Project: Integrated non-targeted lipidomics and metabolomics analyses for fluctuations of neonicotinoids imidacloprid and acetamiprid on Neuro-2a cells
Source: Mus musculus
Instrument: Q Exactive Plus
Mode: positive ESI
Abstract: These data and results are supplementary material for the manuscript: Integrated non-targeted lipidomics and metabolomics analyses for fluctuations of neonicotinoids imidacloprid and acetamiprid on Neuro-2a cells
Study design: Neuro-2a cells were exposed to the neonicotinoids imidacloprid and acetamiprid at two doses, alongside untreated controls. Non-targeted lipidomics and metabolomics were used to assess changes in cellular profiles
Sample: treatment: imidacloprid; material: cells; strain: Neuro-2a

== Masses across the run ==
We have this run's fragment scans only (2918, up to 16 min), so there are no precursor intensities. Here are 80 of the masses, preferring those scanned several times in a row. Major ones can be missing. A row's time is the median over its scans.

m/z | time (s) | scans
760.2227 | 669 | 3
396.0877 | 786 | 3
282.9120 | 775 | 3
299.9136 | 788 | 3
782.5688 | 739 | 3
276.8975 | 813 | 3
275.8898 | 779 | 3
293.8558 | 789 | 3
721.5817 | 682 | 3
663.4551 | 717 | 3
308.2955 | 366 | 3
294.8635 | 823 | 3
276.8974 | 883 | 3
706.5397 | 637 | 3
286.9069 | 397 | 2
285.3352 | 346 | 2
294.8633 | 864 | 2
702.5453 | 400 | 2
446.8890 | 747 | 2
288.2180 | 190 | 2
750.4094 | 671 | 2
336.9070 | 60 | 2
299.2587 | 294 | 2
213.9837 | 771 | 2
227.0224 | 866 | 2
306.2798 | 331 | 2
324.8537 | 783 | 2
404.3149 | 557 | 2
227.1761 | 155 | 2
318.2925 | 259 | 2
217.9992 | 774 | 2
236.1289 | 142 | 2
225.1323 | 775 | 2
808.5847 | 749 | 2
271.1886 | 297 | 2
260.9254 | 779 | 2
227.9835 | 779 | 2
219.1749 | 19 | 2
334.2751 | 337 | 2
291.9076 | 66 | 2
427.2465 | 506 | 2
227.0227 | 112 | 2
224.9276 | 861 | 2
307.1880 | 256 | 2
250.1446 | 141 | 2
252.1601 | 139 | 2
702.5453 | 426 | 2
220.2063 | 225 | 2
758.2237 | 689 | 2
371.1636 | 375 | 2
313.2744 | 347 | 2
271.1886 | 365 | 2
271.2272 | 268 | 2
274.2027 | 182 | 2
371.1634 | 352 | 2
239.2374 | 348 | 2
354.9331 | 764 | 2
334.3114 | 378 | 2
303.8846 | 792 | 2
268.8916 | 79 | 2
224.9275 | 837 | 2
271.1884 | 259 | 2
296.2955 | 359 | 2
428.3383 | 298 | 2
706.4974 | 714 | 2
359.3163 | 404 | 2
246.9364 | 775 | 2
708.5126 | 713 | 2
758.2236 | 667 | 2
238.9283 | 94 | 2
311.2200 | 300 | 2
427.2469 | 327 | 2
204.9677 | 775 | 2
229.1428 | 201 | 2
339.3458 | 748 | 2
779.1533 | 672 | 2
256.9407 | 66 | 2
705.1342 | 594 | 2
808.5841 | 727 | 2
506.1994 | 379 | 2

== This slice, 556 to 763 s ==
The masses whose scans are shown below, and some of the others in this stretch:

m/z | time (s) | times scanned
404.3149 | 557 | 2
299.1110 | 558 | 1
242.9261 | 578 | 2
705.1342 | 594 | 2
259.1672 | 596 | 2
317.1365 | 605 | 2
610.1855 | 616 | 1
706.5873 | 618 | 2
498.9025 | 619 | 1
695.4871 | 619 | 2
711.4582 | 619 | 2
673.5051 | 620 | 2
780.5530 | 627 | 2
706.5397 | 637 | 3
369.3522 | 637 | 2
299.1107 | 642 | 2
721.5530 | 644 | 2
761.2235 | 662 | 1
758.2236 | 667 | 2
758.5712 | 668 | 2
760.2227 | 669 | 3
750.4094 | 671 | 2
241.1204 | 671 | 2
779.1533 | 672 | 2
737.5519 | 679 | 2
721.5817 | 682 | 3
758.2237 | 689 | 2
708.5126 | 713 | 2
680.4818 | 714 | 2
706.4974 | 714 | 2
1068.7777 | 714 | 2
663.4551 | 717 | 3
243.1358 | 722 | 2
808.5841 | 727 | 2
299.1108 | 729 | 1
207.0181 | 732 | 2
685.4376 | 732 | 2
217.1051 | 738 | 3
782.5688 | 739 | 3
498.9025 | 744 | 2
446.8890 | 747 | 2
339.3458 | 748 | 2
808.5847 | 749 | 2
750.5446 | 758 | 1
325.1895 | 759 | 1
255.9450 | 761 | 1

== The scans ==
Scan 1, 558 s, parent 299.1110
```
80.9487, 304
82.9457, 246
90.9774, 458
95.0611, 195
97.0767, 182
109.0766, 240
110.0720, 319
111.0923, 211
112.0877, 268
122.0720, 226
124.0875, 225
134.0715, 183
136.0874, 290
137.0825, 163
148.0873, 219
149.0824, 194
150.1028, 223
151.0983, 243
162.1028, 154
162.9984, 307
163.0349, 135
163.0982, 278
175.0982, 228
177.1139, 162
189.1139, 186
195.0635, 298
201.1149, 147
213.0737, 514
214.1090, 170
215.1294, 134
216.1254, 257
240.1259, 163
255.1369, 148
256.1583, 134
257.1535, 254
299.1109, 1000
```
Likely formula C12H20O7 ([M+Na]+, ion C12H20NaO7+).

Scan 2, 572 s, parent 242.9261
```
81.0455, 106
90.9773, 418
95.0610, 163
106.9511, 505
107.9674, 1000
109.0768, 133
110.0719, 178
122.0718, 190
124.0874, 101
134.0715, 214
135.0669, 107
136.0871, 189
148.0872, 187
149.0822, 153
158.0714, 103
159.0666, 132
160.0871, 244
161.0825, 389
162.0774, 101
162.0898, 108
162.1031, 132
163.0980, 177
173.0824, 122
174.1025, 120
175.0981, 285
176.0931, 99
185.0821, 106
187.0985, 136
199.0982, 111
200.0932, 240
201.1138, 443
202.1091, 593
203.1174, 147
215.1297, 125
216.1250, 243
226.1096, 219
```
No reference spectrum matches. Formula: undetermined.

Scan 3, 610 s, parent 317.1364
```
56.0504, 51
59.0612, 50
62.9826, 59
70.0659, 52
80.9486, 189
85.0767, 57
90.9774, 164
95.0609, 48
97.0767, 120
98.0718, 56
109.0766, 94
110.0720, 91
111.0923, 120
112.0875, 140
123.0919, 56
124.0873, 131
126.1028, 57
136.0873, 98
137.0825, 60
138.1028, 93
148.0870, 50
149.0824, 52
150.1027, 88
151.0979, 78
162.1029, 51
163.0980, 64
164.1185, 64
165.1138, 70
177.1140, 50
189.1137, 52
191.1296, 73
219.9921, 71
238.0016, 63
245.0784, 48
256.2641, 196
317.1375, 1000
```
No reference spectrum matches. Formula: undetermined. Small ions: 164.1185 C9H14N3+, 162.1029 C9H12N3+, 150.1027 C8H12N3+, 148.0870 C8H10N3+, 138.1028 C7H12N3+, 136.0873 C7H10N3+, 126.1028 C6H12N3+, 124.0873 C6H10N3+, 123.0919 C7H11N2+, 112.0875 C5H10N3+, 111.0923 C6H11N2+, 110.0720 C5H8N3+, 109.0766 C6H9N2+, 98.0718 C4H8N3+, 97.0767 C5H9N2+, 95.0609 C5H7N2+, 85.0767 C4H9N2+, 70.0659 C4H8N+, 59.0612 C2H7N2+, 56.0504 C3H6N+. Often a marker: 110.0720 (histidine immonium), 70.0659 (proline immonium); isomers are possible.

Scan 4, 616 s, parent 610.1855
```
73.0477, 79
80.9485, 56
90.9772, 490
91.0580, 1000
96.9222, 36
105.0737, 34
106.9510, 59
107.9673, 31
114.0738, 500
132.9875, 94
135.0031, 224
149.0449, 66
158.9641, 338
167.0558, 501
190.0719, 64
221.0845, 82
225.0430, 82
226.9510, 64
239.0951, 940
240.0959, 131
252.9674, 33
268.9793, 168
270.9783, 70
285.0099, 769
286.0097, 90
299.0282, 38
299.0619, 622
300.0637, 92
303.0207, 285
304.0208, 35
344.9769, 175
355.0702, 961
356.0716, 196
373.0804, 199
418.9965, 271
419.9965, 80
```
Likely siloxane background ion.

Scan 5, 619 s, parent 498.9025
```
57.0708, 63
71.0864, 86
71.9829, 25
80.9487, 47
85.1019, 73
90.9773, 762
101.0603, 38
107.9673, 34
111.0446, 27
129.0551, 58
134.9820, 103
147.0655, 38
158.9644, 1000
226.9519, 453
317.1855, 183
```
Likely salt cluster ion.

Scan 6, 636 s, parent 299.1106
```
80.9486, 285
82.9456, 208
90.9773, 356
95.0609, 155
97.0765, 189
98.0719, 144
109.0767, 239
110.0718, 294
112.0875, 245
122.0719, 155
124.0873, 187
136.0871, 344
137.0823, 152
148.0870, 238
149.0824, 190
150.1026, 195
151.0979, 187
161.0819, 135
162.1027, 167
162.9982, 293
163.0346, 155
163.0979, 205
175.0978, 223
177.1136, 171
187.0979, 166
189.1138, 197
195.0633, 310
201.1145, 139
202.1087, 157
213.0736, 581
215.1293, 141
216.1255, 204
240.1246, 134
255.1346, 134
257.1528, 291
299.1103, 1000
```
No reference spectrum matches. Formula: undetermined. Small ions: 162.1027 C9H12N3+, 148.0870 C8H10N3+, 136.0871 C7H10N3+, 124.0873 C6H10N3+, 122.0719 C6H8N3+, 112.0875 C5H10N3+, 110.0718 C5H8N3+, 109.0767 C6H9N2+, 98.0719 C4H8N3+, 97.0765 C5H9N2+, 95.0609 C5H7N2+. Often a marker: 110.0718 (histidine immonium); isomers are possible.

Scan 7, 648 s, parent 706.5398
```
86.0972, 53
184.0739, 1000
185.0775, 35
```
Likely formula C38H76NO8P ([M+H]+, ion C38H77NO8P+). Class: Glycerophospholipids.
Assigned peaks:
  m/z 184.0739 C5H15NO4P+
  m/z 86.0972 C5H12N+

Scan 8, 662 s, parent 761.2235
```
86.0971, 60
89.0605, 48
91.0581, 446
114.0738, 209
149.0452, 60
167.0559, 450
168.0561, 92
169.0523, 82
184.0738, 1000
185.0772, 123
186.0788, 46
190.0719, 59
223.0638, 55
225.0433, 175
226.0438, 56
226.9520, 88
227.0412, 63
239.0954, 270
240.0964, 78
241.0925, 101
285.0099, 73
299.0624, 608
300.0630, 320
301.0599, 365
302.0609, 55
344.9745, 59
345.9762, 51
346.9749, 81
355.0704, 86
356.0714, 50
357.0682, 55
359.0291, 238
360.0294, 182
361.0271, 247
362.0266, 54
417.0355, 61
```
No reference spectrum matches. Formula: undetermined. Small ions: 168.0561 C10H6N3+, 86.0971 C5H12N+.

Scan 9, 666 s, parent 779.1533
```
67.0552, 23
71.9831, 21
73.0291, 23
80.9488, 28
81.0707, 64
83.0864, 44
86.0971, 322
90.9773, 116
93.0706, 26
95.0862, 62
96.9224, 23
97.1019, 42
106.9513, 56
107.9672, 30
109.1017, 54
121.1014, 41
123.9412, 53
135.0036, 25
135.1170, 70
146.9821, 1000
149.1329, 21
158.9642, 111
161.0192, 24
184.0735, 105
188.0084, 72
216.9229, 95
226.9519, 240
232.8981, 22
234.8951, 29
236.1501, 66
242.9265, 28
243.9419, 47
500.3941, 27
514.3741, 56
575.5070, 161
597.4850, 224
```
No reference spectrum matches. Formula: undetermined. Small ions: 135.1170 C10H15+, 109.1017 C8H13+, 95.0862 C7H11+, 86.0971 C5H12N+, 81.0707 C6H9+.

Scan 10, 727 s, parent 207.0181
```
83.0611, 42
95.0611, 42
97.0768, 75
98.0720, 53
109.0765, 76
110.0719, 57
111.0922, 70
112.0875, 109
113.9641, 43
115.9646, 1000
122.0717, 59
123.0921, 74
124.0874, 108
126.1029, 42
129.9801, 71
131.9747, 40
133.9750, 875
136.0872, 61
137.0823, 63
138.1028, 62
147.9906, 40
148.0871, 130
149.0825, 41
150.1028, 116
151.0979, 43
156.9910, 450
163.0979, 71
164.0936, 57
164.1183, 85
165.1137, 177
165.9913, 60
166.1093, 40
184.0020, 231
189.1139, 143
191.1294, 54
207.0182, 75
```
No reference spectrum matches. Formula: undetermined.

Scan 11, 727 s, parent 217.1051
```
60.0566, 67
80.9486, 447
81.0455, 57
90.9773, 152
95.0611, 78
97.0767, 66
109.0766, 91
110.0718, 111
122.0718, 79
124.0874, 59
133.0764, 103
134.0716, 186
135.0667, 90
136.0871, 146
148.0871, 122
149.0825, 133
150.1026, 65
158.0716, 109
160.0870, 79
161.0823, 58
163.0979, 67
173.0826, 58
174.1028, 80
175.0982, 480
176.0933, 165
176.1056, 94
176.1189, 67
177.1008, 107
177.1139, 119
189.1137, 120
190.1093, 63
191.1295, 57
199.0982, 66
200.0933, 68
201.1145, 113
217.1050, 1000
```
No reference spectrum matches. Formula: undetermined. Small ions: 148.0871 C8H10N3+, 136.0871 C7H10N3+, 134.0716 C7H8N3+, 133.0764 C8H9N2+, 124.0874 C6H10N3+, 122.0718 C6H8N3+, 110.0718 C5H8N3+, 109.0766 C6H9N2+, 97.0767 C5H9N2+, 95.0611 C5H7N2+, 81.0455 C4H5N2+. Often a marker: 110.0718 (histidine immonium); isomers are possible.

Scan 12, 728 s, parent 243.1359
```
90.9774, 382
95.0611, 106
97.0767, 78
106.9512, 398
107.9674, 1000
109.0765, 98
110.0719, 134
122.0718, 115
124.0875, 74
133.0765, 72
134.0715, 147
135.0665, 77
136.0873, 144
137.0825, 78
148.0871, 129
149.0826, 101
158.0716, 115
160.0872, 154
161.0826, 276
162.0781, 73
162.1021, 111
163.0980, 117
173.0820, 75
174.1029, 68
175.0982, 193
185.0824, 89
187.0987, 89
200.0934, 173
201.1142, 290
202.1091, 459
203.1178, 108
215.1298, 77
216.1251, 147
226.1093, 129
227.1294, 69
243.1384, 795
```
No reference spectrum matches. Formula: undetermined. Losses from the precursor: NH3 to 226.1093, HCN to 216.1251. Small ions: 174.1029 C10H12N3+, 162.0781 C7H8N5+, 160.0872 C9H10N3+, 158.0716 C9H8N3+, 148.0871 C8H10N3+, 136.0873 C7H10N3+, 134.0715 C7H8N3+, 124.0875 C6H10N3+, 122.0718 C6H8N3+, 110.0719 C5H8N3+, 109.0765 C6H9N2+, 97.0767 C5H9N2+, 95.0611 C5H7N2+.

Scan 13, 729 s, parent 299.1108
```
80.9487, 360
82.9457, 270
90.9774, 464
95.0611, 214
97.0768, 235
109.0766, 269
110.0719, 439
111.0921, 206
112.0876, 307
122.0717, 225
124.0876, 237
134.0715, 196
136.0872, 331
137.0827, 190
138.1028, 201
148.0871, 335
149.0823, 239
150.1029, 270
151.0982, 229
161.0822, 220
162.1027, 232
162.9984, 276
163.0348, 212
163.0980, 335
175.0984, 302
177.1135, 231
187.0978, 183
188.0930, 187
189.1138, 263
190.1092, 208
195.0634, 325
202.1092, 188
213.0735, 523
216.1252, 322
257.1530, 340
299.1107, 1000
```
Ion formula probably C12H20NaO7+. The call may need more than this one scan.

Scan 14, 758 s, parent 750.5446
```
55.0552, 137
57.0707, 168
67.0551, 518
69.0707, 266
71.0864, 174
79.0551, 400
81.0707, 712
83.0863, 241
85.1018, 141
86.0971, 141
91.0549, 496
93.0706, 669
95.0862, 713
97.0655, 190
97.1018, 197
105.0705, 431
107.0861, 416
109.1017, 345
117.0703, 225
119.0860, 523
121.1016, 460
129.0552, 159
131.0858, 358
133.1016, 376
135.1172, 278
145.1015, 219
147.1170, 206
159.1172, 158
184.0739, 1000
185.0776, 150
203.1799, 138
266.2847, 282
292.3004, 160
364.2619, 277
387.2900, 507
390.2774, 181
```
Ion formula probably C43H77NO7P+.
Assigned peaks:
  m/z 390.2774 C20H41NO4P+
  m/z 387.2900 C25H39O3+
  m/z 364.2619 C18H39NO4P+
  m/z 292.3004 C20H38N+
  m/z 266.2847 C18H36N+
  m/z 203.1799 C15H23+
  m/z 184.0739 C5H15NO4P+
  m/z 159.1172 C12H15+
  m/z 147.1170 C11H15+
  m/z 145.1015 C11H13+
  m/z 135.1172 C10H15+
  m/z 133.1016 C10H13+
  m/z 131.0858 C10H11+
  m/z 129.0552 C6H9O3+
  m/z 121.1016 C9H13+
  m/z 119.0860 C9H11+
  m/z 117.0703 C9H9+
  m/z 109.1017 C8H13+
  m/z 107.0861 C8H11+
  m/z 105.0705 C8H9+
  m/z 97.1018 C7H13+
  m/z 97.0655 C6H9O+
  m/z 95.0862 C7H11+
  m/z 93.0706 C7H9+
  m/z 91.0549 C7H7+
  m/z 86.0971 C5H12N+
  m/z 85.1018 C6H13+
  m/z 83.0863 C6H11+
  m/z 81.0707 C6H9+
  m/z 79.0551 C6H7+
  m/z 71.0864 C5H11+
  m/z 69.0707 C5H9+
  m/z 67.0551 C5H7+
  m/z 57.0707 C4H9+
  m/z 55.0552 C4H7+

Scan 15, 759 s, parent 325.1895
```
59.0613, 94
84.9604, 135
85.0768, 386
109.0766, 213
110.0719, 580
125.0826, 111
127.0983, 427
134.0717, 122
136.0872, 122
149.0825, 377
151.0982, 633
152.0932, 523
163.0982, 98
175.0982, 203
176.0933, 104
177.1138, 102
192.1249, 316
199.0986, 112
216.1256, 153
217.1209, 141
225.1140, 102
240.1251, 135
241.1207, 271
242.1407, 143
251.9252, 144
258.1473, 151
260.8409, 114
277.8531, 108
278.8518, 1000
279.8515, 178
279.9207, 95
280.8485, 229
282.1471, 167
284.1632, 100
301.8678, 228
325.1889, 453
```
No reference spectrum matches. Formula: undetermined. Small ions: 136.0872 C7H10N3+, 134.0717 C7H8N3+, 127.0983 C5H11N4+, 125.0826 C5H9N4+, 110.0719 C5H8N3+, 109.0766 C6H9N2+, 85.0768 C4H9N2+, 59.0613 C2H7N2+. Often a marker: 110.0719 (histidine immonium); isomers are possible.

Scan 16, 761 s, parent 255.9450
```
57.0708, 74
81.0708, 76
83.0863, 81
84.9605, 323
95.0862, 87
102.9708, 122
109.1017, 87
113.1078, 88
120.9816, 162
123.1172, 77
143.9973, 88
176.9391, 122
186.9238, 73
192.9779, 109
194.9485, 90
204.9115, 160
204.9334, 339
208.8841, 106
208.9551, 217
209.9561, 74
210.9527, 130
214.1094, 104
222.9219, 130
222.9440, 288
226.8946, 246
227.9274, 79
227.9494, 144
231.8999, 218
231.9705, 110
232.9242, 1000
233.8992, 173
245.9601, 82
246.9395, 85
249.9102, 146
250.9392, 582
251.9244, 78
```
Likely inorganic or metal-containing ion.

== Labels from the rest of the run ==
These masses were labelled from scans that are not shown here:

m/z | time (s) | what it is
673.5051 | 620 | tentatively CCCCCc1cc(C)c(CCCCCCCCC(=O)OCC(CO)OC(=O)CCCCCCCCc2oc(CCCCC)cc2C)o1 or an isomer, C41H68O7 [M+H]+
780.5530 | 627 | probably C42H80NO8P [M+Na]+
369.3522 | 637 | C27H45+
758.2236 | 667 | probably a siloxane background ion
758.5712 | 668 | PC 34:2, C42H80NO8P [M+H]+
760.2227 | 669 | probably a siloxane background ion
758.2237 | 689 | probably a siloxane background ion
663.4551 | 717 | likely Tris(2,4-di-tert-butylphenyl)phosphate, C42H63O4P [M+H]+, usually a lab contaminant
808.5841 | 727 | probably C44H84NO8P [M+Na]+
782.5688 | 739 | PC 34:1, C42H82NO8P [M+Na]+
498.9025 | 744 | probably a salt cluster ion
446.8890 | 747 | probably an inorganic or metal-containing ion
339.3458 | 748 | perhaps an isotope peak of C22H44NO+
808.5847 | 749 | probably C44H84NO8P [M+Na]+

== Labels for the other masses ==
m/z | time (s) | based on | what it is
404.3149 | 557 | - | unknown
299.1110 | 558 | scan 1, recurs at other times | probably C12H20O7 [M+Na]+ (perhaps background, or a peak's tail)
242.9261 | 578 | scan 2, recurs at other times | unknown (perhaps background, or a peak's tail)
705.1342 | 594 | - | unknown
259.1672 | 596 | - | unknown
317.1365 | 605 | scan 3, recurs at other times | unknown (perhaps background, or a peak's tail)
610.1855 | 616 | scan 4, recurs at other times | probably a siloxane background ion (perhaps background, or a peak's tail)
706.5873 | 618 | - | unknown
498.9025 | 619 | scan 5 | probably a salt cluster ion
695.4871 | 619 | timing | probably [M+Na]+ of the molecule that gives 673.5051 (C41H68O7)
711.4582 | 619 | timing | probably [M+K]+ of the molecule that gives 673.5051 (C41H68O7)
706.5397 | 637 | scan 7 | probably C38H76NO8P [M+H]+
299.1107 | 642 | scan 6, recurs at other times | unknown (perhaps background, or a peak's tail)
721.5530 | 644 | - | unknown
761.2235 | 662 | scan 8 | unknown
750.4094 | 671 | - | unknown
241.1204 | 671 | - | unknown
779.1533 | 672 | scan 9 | unknown
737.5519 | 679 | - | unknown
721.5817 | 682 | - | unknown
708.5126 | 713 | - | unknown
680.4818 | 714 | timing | probably [M+NH4]+ of the molecule that gives 663.4551 (likely Tris(2,4-di-tert-butylphenyl)phosphate), usually a lab contaminant
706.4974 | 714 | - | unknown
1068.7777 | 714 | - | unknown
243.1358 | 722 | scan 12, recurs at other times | unknown (perhaps background, or a peak's tail)
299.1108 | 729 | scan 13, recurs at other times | tentatively C12H20NaO7+ (perhaps background, or a peak's tail)
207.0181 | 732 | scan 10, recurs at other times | unknown (perhaps background, or a peak's tail)
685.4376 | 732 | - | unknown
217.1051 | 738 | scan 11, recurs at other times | unknown (perhaps background, or a peak's tail)
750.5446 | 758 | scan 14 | tentatively C43H77NO7P+
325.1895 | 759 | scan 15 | unknown
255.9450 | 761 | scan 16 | probably an inorganic or metal-containing ion

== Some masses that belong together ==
- At 620 s, 3 masses probably come from one molecule, tentatively CCCCCc1cc(C)c(CCCCCCCCC(=O)OCC(CO)OC(=O)CCCCCCCCc2oc(CCCCC)cc2C)o1 or an isomer (C41H68O7): 673.5051 [M+H]+, 695.4871 [M+Na]+ and 711.4582 [M+K]+.
- At 717 s, 2 masses probably come from one molecule, likely Tris(2,4-di-tert-butylphenyl)phosphate (C42H63O4P), usually a lab contaminant: 663.4551 [M+H]+ and 680.4818 [M+NH4]+.